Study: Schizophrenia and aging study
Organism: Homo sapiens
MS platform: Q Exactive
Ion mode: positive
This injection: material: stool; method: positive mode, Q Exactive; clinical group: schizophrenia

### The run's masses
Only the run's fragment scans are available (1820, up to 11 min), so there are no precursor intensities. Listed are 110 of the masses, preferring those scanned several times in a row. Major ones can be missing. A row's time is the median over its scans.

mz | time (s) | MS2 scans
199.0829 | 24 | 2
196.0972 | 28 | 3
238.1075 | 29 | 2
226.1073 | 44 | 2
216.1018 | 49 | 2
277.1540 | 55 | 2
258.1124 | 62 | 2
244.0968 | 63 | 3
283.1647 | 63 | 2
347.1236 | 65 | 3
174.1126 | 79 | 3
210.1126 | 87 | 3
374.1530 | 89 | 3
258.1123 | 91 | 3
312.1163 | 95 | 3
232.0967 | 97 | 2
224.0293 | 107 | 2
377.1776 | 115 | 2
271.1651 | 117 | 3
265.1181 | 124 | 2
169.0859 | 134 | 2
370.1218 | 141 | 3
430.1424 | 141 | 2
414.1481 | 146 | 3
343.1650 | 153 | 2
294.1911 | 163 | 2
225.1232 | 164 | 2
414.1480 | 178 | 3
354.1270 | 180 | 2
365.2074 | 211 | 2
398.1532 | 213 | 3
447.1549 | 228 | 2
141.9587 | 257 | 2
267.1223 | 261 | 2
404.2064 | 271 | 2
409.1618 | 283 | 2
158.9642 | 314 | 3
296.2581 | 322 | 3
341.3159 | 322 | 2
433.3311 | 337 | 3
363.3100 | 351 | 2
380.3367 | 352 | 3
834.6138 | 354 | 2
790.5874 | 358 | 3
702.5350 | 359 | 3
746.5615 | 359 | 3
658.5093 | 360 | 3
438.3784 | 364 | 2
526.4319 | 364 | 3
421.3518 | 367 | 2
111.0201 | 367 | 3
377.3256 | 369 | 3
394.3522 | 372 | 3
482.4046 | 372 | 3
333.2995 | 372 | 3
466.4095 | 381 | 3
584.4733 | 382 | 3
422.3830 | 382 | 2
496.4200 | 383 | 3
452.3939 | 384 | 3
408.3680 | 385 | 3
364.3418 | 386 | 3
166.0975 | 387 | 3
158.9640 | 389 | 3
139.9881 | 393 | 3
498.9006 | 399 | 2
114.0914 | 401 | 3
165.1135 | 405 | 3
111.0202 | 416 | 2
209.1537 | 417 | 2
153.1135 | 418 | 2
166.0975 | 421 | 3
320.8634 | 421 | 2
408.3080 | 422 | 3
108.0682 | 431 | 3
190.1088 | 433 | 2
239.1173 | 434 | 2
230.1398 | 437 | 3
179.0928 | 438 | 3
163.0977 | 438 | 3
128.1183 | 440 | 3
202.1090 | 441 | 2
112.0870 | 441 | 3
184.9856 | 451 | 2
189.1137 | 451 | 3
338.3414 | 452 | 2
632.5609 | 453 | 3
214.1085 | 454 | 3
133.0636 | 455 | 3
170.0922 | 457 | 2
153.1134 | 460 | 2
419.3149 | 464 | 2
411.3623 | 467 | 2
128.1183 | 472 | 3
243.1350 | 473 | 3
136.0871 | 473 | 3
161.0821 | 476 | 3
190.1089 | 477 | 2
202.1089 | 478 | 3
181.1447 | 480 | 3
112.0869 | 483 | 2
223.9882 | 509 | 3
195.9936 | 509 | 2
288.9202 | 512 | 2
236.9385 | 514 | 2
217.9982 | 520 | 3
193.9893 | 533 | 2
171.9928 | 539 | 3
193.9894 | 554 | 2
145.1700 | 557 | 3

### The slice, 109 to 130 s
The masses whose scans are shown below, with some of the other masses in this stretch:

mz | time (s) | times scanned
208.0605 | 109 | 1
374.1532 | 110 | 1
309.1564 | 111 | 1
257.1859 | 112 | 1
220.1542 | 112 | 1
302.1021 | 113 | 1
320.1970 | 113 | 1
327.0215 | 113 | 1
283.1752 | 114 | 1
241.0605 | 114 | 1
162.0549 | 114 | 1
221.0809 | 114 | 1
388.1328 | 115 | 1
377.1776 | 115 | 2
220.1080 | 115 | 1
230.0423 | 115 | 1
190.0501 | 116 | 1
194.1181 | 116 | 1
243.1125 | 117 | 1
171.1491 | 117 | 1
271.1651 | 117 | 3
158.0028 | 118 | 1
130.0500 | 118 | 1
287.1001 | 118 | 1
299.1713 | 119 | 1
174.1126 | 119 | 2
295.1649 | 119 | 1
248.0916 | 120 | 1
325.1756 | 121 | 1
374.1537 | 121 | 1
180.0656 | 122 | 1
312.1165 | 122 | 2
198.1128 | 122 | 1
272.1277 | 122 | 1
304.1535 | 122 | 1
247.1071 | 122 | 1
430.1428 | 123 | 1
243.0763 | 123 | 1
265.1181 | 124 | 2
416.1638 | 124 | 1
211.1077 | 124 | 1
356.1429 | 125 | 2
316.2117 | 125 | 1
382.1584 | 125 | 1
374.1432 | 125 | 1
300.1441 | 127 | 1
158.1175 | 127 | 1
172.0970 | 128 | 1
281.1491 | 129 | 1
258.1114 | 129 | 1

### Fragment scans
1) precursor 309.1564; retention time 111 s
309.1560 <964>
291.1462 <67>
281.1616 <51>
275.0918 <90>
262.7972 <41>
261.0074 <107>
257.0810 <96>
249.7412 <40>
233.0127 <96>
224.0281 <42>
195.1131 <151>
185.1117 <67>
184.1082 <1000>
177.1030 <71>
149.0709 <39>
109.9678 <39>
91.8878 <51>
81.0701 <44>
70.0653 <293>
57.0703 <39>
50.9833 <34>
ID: Ion C14H21N4O4+, likely [M+H]+ of C14H20N4O4; structure open.
Chance of each structure for C14H20N4O4 [M+H]+:
- 26% O=C1NCC(=O)N2CCCC2C(=O)NCC(=O)N2CCCC12
- 8% O=C1CNC(=O)C2CCCN2C(=O)C2CCCN2C(=O)CN1 (in silico)
- 66% not listed
Annotated peaks:
- 70.0653: C4H8N+
- 81.0701: C6H9+
- 177.1030: C10H13N2O+ loss of C4H8N2O3
- 184.1082: C8H14N3O2+ loss of C6H7NO2
- 195.1131: C10H15N2O2+ loss of C4H6N2O2
- 281.1616: C13H21N4O3+ loss of CO
- 291.1462: C14H19N4O3+ loss of H2O
- 309.1560: precursor

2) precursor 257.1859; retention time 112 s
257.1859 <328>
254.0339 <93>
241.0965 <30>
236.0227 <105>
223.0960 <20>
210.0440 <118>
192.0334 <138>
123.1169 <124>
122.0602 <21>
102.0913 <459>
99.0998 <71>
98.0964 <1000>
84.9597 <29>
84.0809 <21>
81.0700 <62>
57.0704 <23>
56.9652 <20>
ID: Ion C13H25N2O3+, likely [M+H]+ of C13H24N2O3; structure open. Class: Carboxylic acids and derivatives.
Annotated peaks:
- 81.0700: C6H9+ loss of C7H16N2O3
- 98.0964: C6H12N+ loss of C7H13NO3
- 102.0913: C5H12NO+ loss of C8H13NO2
- 123.1169: C9H15+ loss of C4H10N2O3
- 257.1859: precursor

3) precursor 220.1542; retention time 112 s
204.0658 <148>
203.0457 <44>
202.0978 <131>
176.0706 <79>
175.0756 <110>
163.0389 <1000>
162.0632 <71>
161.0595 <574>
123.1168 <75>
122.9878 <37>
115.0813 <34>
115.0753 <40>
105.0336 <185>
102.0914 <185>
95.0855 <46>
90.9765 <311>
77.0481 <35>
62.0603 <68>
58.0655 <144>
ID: Ion C10H22NO4+, likely [M+H]+ of C10H21NO4; structure open. Much of the strong signal is not assigned to this ion.

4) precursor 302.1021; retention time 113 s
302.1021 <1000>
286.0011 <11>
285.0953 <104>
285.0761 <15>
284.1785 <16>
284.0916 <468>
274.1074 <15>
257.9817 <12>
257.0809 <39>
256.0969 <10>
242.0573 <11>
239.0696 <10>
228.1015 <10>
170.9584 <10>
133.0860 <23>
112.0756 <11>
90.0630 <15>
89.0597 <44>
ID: Ion C16H16NO5+, likely [M+H]+ of C16H15NO5; structure open.
Annotated peaks:
- 89.0597: C4H9O2+
- 257.0809: C15H13O4+ loss of CH3NO
- 284.0916: C16H14NO4+ loss of H2O
- 302.1021: precursor

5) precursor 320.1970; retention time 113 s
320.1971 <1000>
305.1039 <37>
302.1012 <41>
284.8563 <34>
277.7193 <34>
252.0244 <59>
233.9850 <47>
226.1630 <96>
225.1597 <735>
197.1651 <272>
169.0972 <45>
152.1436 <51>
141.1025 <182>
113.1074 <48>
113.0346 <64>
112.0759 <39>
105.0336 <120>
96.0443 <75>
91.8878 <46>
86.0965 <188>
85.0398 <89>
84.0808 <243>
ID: Ion formula C17H26N3O3+; adduct and structure open.
Annotated peaks:
- 84.0808: C5H10N+
- 85.0398: C3H5N2O+
- 86.0965: C5H12N+
- 96.0443: C5H6NO+
- 105.0336: C7H5O+
- 112.0759: C6H10NO+
- 113.0346: C4H5N2O2+
- 113.1074: C6H13N2+
- 141.1025: C7H13N2O+ loss of C10H13NO2
- 152.1436: C10H18N+ loss of C7H8N2O3
- 169.0972: C8H13N2O2+ loss of C9H13NO
- 197.1651: C11H21N2O+ loss of C6H5NO2
- 225.1597: C12H21N2O2+ loss of C5H5NO
- 320.1971: precursor

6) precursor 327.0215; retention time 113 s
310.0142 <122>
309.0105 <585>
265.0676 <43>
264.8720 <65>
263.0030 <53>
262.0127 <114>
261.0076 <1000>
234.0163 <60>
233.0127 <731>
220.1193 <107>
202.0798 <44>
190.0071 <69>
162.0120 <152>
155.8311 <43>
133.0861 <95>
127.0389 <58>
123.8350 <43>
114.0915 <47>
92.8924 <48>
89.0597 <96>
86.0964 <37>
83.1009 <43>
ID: Tentatively Hirudonucleodisulfide b, CSc1c(C(O)CO)sc2nc3[nH]c(=O)[nH]c(=O)c3nc12 (C11H10N4O4S2, [M+H]+). Class: Pteridines and derivatives.
Chance of each structure for C11H10N4O4S2 [M+H]+:
- 67% Hirudonucleodisulfide b, CSc1c(C(O)CO)sc2nc3[nH]c(=O)[nH]c(=O)c3nc12
- 33% not listed
Annotated peaks:
- 127.0389: C6H7O3+ loss of C5H4N4OS2
- 162.0120: C7H4N3S+ loss of C4H7NO4S
- 233.0127: C9H5N4O2S+ loss of C2H6O2S
- 309.0105: C11H9N4O3S2+ loss of H2O

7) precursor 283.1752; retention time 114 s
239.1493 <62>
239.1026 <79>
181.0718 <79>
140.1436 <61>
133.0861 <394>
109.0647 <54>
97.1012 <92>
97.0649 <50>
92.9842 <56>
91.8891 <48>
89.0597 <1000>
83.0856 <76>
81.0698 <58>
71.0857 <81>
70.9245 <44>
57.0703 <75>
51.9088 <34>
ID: [M+H]+ of C12H26O7, probably Hexaethylene glycol, OCCOCCOCCOCCOCCOCCO. Class: Organooxygen compounds.
Chance of each structure for C12H26O7 [M+H]+:
- 89% Hexaethylene glycol, OCCOCCOCCOCCOCCOCCO
- 11% not listed
Annotated peaks:
- 57.0703: C4H9+
- 71.0857: C5H11+
- 81.0698: C6H9+
- 83.0856: C6H11+
- 89.0597: C4H9O2+ from *CCOCCO
- 97.0649: C6H9O+
- 97.1012: C7H13+
- 109.0647: C7H9O+
- 133.0861: C6H13O3+ from *CCOCCOCCO
- 239.1493: C10H23O6+ loss of C2H4O

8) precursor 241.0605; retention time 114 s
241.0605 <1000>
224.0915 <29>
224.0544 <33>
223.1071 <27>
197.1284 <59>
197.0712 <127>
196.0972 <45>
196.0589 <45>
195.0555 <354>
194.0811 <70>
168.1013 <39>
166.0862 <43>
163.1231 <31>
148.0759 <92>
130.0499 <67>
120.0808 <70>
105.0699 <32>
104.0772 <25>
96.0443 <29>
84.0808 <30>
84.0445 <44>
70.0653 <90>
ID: Tentatively Doqualast, O=C(O)c1ccc2nc3ccccn3c(=O)c2c1 (C13H8N2O3, [M+H]+).

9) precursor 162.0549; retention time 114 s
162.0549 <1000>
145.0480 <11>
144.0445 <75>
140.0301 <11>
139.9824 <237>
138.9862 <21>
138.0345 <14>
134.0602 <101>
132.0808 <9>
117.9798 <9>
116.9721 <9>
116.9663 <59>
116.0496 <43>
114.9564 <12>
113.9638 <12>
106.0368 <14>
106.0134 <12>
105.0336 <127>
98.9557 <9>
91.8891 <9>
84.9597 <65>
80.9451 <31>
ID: Ion formula C9H8NO2+; adduct and structure open. Possibly formed in the source.

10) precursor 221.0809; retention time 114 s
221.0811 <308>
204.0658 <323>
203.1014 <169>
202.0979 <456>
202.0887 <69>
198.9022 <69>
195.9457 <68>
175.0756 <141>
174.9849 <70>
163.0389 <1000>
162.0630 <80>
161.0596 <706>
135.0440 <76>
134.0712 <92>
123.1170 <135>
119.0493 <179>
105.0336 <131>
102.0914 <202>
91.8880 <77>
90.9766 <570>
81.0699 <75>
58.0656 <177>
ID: Tentatively hispolon, CC(=O)C=C(O)C=Cc1ccc(O)c(O)c1 (C12H12O4, [M+H]+). A better scan would help confirm this.
Chance of each structure for C12H12O4 [M+H]+:
- 61% hispolon, CC(=O)C=C(O)C=Cc1ccc(O)c(O)c1
- 39% not listed
Annotated peaks:
- 81.0699: C6H9+ loss of C6H4O4
- 105.0336: C7H5O+ loss of C5H8O3
- 119.0493: C8H7O+ loss of C4H6O3
- 135.0440: C8H7O2+ loss of C4H6O2
- 161.0596: C10H9O2+ loss of C2H4O2
- 163.0389: C9H7O3+ loss of C3H6O
- 175.0756: C11H11O2+ loss of CH2O2
- 221.0811: precursor

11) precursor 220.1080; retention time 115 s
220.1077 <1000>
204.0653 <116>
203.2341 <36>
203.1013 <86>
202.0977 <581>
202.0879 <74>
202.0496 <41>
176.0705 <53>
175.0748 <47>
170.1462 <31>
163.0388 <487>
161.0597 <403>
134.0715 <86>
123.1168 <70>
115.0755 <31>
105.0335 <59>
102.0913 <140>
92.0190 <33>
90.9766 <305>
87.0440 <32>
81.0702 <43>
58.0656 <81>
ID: Tentatively 4-(1H-benzimidazol-2-ylamino)butanoic acid, O=C(O)CCCNc1nc2ccccc2[nH]1 (C11H13N3O2, [M+H]+).

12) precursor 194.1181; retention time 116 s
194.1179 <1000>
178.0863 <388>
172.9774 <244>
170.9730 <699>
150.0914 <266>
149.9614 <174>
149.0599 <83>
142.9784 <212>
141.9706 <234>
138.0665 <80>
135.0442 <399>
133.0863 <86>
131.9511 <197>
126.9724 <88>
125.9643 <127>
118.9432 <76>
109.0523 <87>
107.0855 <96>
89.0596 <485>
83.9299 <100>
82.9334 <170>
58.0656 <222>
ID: Tentative composition C11H16NO2+. A better scan would help confirm this.

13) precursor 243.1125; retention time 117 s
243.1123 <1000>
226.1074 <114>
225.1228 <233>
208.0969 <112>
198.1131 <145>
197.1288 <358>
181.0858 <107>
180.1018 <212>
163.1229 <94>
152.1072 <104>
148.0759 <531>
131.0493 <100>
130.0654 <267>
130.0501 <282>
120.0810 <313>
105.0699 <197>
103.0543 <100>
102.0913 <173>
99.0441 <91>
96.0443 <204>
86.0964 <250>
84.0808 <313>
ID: Tentative composition C14H15N2O2+.
Annotated peaks:
- 84.0808: C5H10N+ loss of C9H5NO2
- 96.0443: C5H6NO+ loss of C9H9NO
- 99.0441: C5H7O2+ loss of C9H8N2
- 103.0543: C8H7+ loss of C6H8N2O2
- 105.0699: C8H9+ loss of C6H6N2O2
- 120.0810: C8H10N+ loss of C6H5NO2
- 130.0654: C9H8N+ loss of C5H7NO2
- 131.0493: C9H7O+ loss of C5H8N2O
- 148.0759: C9H10NO+ loss of C5H5NO
- 243.1123: precursor

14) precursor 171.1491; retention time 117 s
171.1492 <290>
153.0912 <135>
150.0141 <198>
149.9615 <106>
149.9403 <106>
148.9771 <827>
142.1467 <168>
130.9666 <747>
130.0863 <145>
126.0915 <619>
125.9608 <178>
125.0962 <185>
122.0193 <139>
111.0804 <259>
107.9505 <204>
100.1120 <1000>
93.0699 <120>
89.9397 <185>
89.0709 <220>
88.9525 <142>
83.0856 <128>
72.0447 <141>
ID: Ion C9H19N2O+, likely [M+H]+ of C9H18N2O; structure open. Much of the strong signal is not assigned to this ion.

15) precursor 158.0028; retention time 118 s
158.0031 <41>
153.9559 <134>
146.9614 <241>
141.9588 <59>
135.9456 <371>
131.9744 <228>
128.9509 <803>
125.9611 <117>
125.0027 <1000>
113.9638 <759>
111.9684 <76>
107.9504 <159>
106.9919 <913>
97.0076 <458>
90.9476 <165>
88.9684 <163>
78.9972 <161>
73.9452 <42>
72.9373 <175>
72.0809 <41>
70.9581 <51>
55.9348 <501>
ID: Reads as iron adduct ion (FeC5H10O2+). A better scan would help confirm this.

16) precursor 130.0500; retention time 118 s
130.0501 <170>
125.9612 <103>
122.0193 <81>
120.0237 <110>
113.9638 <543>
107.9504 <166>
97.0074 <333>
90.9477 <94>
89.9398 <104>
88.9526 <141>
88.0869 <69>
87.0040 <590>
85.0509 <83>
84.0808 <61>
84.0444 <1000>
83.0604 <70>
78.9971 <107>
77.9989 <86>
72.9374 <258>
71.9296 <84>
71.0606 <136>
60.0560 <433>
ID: Ion formula C5H8NO3+; adduct and structure open. Possibly formed in the source. Much of the strong signal is not assigned to this ion.

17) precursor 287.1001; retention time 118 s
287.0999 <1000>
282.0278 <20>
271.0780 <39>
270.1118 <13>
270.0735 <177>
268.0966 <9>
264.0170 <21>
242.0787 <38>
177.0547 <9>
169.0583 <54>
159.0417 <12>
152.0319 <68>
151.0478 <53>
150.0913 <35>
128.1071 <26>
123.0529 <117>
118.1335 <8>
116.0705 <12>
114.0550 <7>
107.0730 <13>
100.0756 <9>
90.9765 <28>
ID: Best structure, with high confidence: Phenylacetylglutamine, NC(=O)CCC(NC(=O)Cc1ccccc1)C(=O)O (C13H16N2O4, [M+Na]+). Class: Carboxylic acids and derivatives.
Chance of each structure for C13H16N2O4 [M+Na]+:
- 94% Phenylacetylglutamine, NC(=O)CCC(NC(=O)Cc1ccccc1)C(=O)O
- 6% not listed
Annotated peaks:
- 100.0756: C5H10NO+ loss of C8H6NNaO3
- 114.0550: C5H8NO2+ loss of C8H8NNaO2
- 116.0705: C5H10NO2+ loss of C8H6NNaO2
- 123.0529: C4H8N2NaO+ loss of C9H8O3
- 128.1071: C7H14NO+ loss of C6H2NNaO3
- 150.0913: C9H12NO+ loss of C4H4NNaO3
- 151.0478: C5H8N2NaO2+ loss of C8H8O2
- 152.0319: C5H7NNaO3+ loss of C8H9NO
- 159.0417: C8H8NaO2+ loss of C5H8N2O2
- 169.0583: C5H10N2NaO3+ loss of C8H6O
- 177.0547: C10H9O3+ loss of C3H7N2NaO
- 242.0787: C12H13NNaO3+ loss of CH3NO
- 270.0735: C13H13NNaO4+ loss of NH3
- 287.0999: precursor

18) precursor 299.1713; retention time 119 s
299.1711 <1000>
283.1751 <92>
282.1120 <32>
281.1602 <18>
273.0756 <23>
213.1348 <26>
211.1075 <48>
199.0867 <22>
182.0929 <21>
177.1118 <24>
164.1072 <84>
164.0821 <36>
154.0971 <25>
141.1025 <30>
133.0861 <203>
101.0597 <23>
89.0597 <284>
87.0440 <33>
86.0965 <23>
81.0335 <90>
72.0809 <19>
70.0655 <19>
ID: Low-mass fragments fit 164.1072 C10H14NO+, 154.0971 C7H12N3O+, 141.1025 C7H13N2O+, 133.0861 C6H13O3+, 101.0597 C5H9O2+, 89.0597 C4H9O2+, 87.0440 C4H7O2+, 86.0965 C5H12N+, 81.0335 C5H5O+, 72.0809 C4H10N+, 70.0655 C4H8N+. Commonly read as 133.0861 (polyethylene glycol unit), 89.0597 (polyethylene glycol unit), though other structures fit. Formula: undetermined. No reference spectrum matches.

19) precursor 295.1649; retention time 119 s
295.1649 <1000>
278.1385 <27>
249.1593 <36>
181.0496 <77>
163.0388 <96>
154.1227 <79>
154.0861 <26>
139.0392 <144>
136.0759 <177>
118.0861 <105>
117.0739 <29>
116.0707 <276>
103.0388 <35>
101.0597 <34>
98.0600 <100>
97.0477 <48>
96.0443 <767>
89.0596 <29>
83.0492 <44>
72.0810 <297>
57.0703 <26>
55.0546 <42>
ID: Tentative composition C15H23N2O4+.
Annotated peaks:
- 55.0546: C4H7+
- 72.0810: C4H10N+
- 83.0492: C5H7O+
- 96.0443: C5H6NO+ loss of C10H17NO3
- 98.0600: C5H8NO+ loss of C10H15NO3
- 101.0597: C5H9O2+ loss of C10H14N2O2
- 103.0388: C4H7O3+ loss of C11H16N2O
- 116.0707: C5H10NO2+ loss of C10H13NO2
- 118.0861: C5H12NO2+ loss of C10H11NO2
- 136.0759: C8H10NO+ loss of C7H13NO3
- 139.0392: C7H7O3+ loss of C8H16N2O
- 154.1227: C9H16NO+ loss of C6H7NO3
- 163.0388: C9H7O3+ loss of C6H16N2O
- 181.0496: C9H9O4+ loss of C6H14N2
- 249.1593: C14H21N2O2+ loss of CH2O2
- 295.1649: precursor

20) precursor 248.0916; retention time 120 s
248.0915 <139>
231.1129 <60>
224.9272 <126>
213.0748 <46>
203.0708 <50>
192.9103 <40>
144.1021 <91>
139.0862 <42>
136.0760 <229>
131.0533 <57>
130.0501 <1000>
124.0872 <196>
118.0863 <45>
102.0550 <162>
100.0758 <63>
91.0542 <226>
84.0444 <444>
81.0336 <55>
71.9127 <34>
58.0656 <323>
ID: Ion formula C13H14NO4+; adduct and structure open. Class: Carboxylic acids and derivatives.
Annotated peaks:
- 58.0656: C3H8N+ loss of C10H6O4
- 81.0336: C5H5O+ loss of C8H9NO3
- 84.0444: C4H6NO+ loss of C9H8O3
- 91.0542: C7H7+ loss of C6H7NO4
- 100.0758: C5H10NO+ loss of C8H4O3
- 102.0550: C4H8NO2+ loss of C9H6O2
- 130.0501: C5H8NO3+ loss of C8H6O
- 136.0760: C8H10NO+ loss of C5H4O3
- 203.0708: C12H11O3+ loss of CH3NO
- 248.0915: precursor

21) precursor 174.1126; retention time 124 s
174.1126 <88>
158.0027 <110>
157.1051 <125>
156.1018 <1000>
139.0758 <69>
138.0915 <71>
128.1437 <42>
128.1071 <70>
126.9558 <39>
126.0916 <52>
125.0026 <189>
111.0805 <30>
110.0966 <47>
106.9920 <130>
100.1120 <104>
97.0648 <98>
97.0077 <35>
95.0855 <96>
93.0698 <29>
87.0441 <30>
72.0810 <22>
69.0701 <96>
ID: Ion C8H16NO3+, likely [M+H]+ of C8H15NO3; structure open.
Chance of each structure for C8H15NO3 [M+H]+:
- 10% 8-amino-3-oxooctanoic acid, NCCCCCC(=O)CC(=O)O
- 90% not listed
Annotated peaks:
- 69.0701: C5H9+ loss of C3H7NO3
- 95.0855: C7H11+ loss of CH5NO3
- 97.0648: C6H9O+ loss of C2H7NO2
- 100.1120: C6H14N+ loss of C2H2O3
- 110.0966: C7H12N+ loss of CH2O2 + H2O
- 126.0916: C7H12NO+ loss of CH4O2
- 128.1071: C7H14NO+ loss of CH2O2
- 138.0915: C8H12NO+ loss of 2 H2O
- 139.0758: C8H11O2+ loss of H2O + NH3
- 156.1018: C8H14NO2+ loss of H2O
- 174.1126: precursor

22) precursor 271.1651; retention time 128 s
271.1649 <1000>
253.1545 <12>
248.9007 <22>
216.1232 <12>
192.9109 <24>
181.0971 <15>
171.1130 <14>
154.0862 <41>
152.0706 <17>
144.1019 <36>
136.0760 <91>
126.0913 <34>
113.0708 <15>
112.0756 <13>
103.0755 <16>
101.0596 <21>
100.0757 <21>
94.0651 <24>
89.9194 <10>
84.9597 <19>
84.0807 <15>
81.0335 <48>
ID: Tentative composition C13H23N2O4+.
Annotated peaks:
- 81.0335: C5H5O+ loss of C8H18N2O3
- 84.0807: C5H10N+ loss of C8H13NO4
- 94.0651: C6H8N+ loss of C7H15NO4
- 100.0757: C5H10NO+ loss of C8H13NO3
- 101.0596: C5H9O2+ loss of C8H14N2O2
- 103.0755: C5H11O2+ loss of C8H12N2O2
- 112.0756: C6H10NO+ loss of C7H13NO3
- 113.0708: C5H9N2O+ loss of C8H14O3
- 126.0913: C7H12NO+ loss of C6H11NO3
- 136.0760: C8H10NO+ loss of C5H13NO3
- 144.1019: C7H14NO2+ loss of C6H9NO2
- 152.0706: C8H10NO2+ loss of C5H13NO2
- 154.0862: C8H12NO2+ loss of C5H11NO2
- 171.1130: C8H15N2O2+ loss of C5H8O2
- 181.0971: C9H13N2O2+ loss of C4H10O2
- 216.1232: C10H18NO4+ loss of C3H5N
- 253.1545: C13H21N2O3+ loss of H2O
- 271.1649: precursor

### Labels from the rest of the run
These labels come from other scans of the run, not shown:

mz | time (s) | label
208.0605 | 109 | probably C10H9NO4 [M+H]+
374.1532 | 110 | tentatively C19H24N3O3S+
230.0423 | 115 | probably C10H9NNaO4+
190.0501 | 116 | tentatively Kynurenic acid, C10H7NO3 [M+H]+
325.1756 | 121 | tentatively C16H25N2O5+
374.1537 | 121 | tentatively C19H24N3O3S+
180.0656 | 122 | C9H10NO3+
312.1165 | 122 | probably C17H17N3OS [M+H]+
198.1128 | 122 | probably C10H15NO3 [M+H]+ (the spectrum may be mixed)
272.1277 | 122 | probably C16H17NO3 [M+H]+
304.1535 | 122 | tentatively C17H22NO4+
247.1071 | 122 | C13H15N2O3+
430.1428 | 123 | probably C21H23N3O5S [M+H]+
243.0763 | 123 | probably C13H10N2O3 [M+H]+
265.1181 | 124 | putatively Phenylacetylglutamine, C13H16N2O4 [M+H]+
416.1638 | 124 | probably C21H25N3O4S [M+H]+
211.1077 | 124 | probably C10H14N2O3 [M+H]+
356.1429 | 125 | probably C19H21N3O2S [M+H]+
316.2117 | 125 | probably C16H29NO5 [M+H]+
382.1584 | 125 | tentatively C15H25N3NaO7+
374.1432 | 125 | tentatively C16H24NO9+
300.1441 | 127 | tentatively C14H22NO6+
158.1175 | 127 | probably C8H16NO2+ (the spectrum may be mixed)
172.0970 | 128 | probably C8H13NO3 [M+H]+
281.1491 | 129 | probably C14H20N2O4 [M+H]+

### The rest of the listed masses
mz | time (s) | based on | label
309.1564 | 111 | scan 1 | probably C14H20N4O4 [M+H]+
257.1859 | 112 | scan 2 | probably C13H24N2O3 [M+H]+
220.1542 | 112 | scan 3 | probably C10H21NO4 [M+H]+ (the spectrum may be mixed)
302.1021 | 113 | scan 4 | probably C16H15NO5 [M+H]+
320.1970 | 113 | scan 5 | C17H26N3O3+
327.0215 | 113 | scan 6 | tentatively Hirudonucleodisulfide b, C11H10N4O4S2 [M+H]+
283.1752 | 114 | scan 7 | likely Hexaethylene glycol, C12H26O7 [M+H]+, usually a lab contaminant
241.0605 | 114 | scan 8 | tentatively Doqualast, C13H8N2O3 [M+H]+
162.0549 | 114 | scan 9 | probably C9H8NO2+
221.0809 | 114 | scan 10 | tentatively hispolon, C12H12O4 [M+H]+
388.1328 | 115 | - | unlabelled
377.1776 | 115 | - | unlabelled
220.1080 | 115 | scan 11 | tentatively 4-(1H-benzimidazol-2-ylamino)butanoic acid, C11H13N3O2 [M+H]+
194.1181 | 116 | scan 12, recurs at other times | tentatively C11H16NO2+ (perhaps background, or a peak's tail)
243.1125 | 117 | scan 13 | tentatively C14H15N2O2+
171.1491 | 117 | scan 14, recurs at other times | probably C9H18N2O [M+H]+ (the spectrum may be mixed) (perhaps background, or a peak's tail)
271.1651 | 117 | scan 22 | tentatively C13H23N2O4+
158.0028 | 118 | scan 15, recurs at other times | probably an iron adduct ion (perhaps background, or a peak's tail)
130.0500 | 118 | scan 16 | probably C5H8NO3+ (the spectrum may be mixed)
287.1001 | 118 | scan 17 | Phenylacetylglutamine, C13H16N2O4 [M+Na]+
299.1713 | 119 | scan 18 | unlabelled
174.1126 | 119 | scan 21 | probably C8H15NO3 [M+H]+
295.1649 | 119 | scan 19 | tentatively C15H23N2O4+
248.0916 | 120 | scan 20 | C13H14NO4+
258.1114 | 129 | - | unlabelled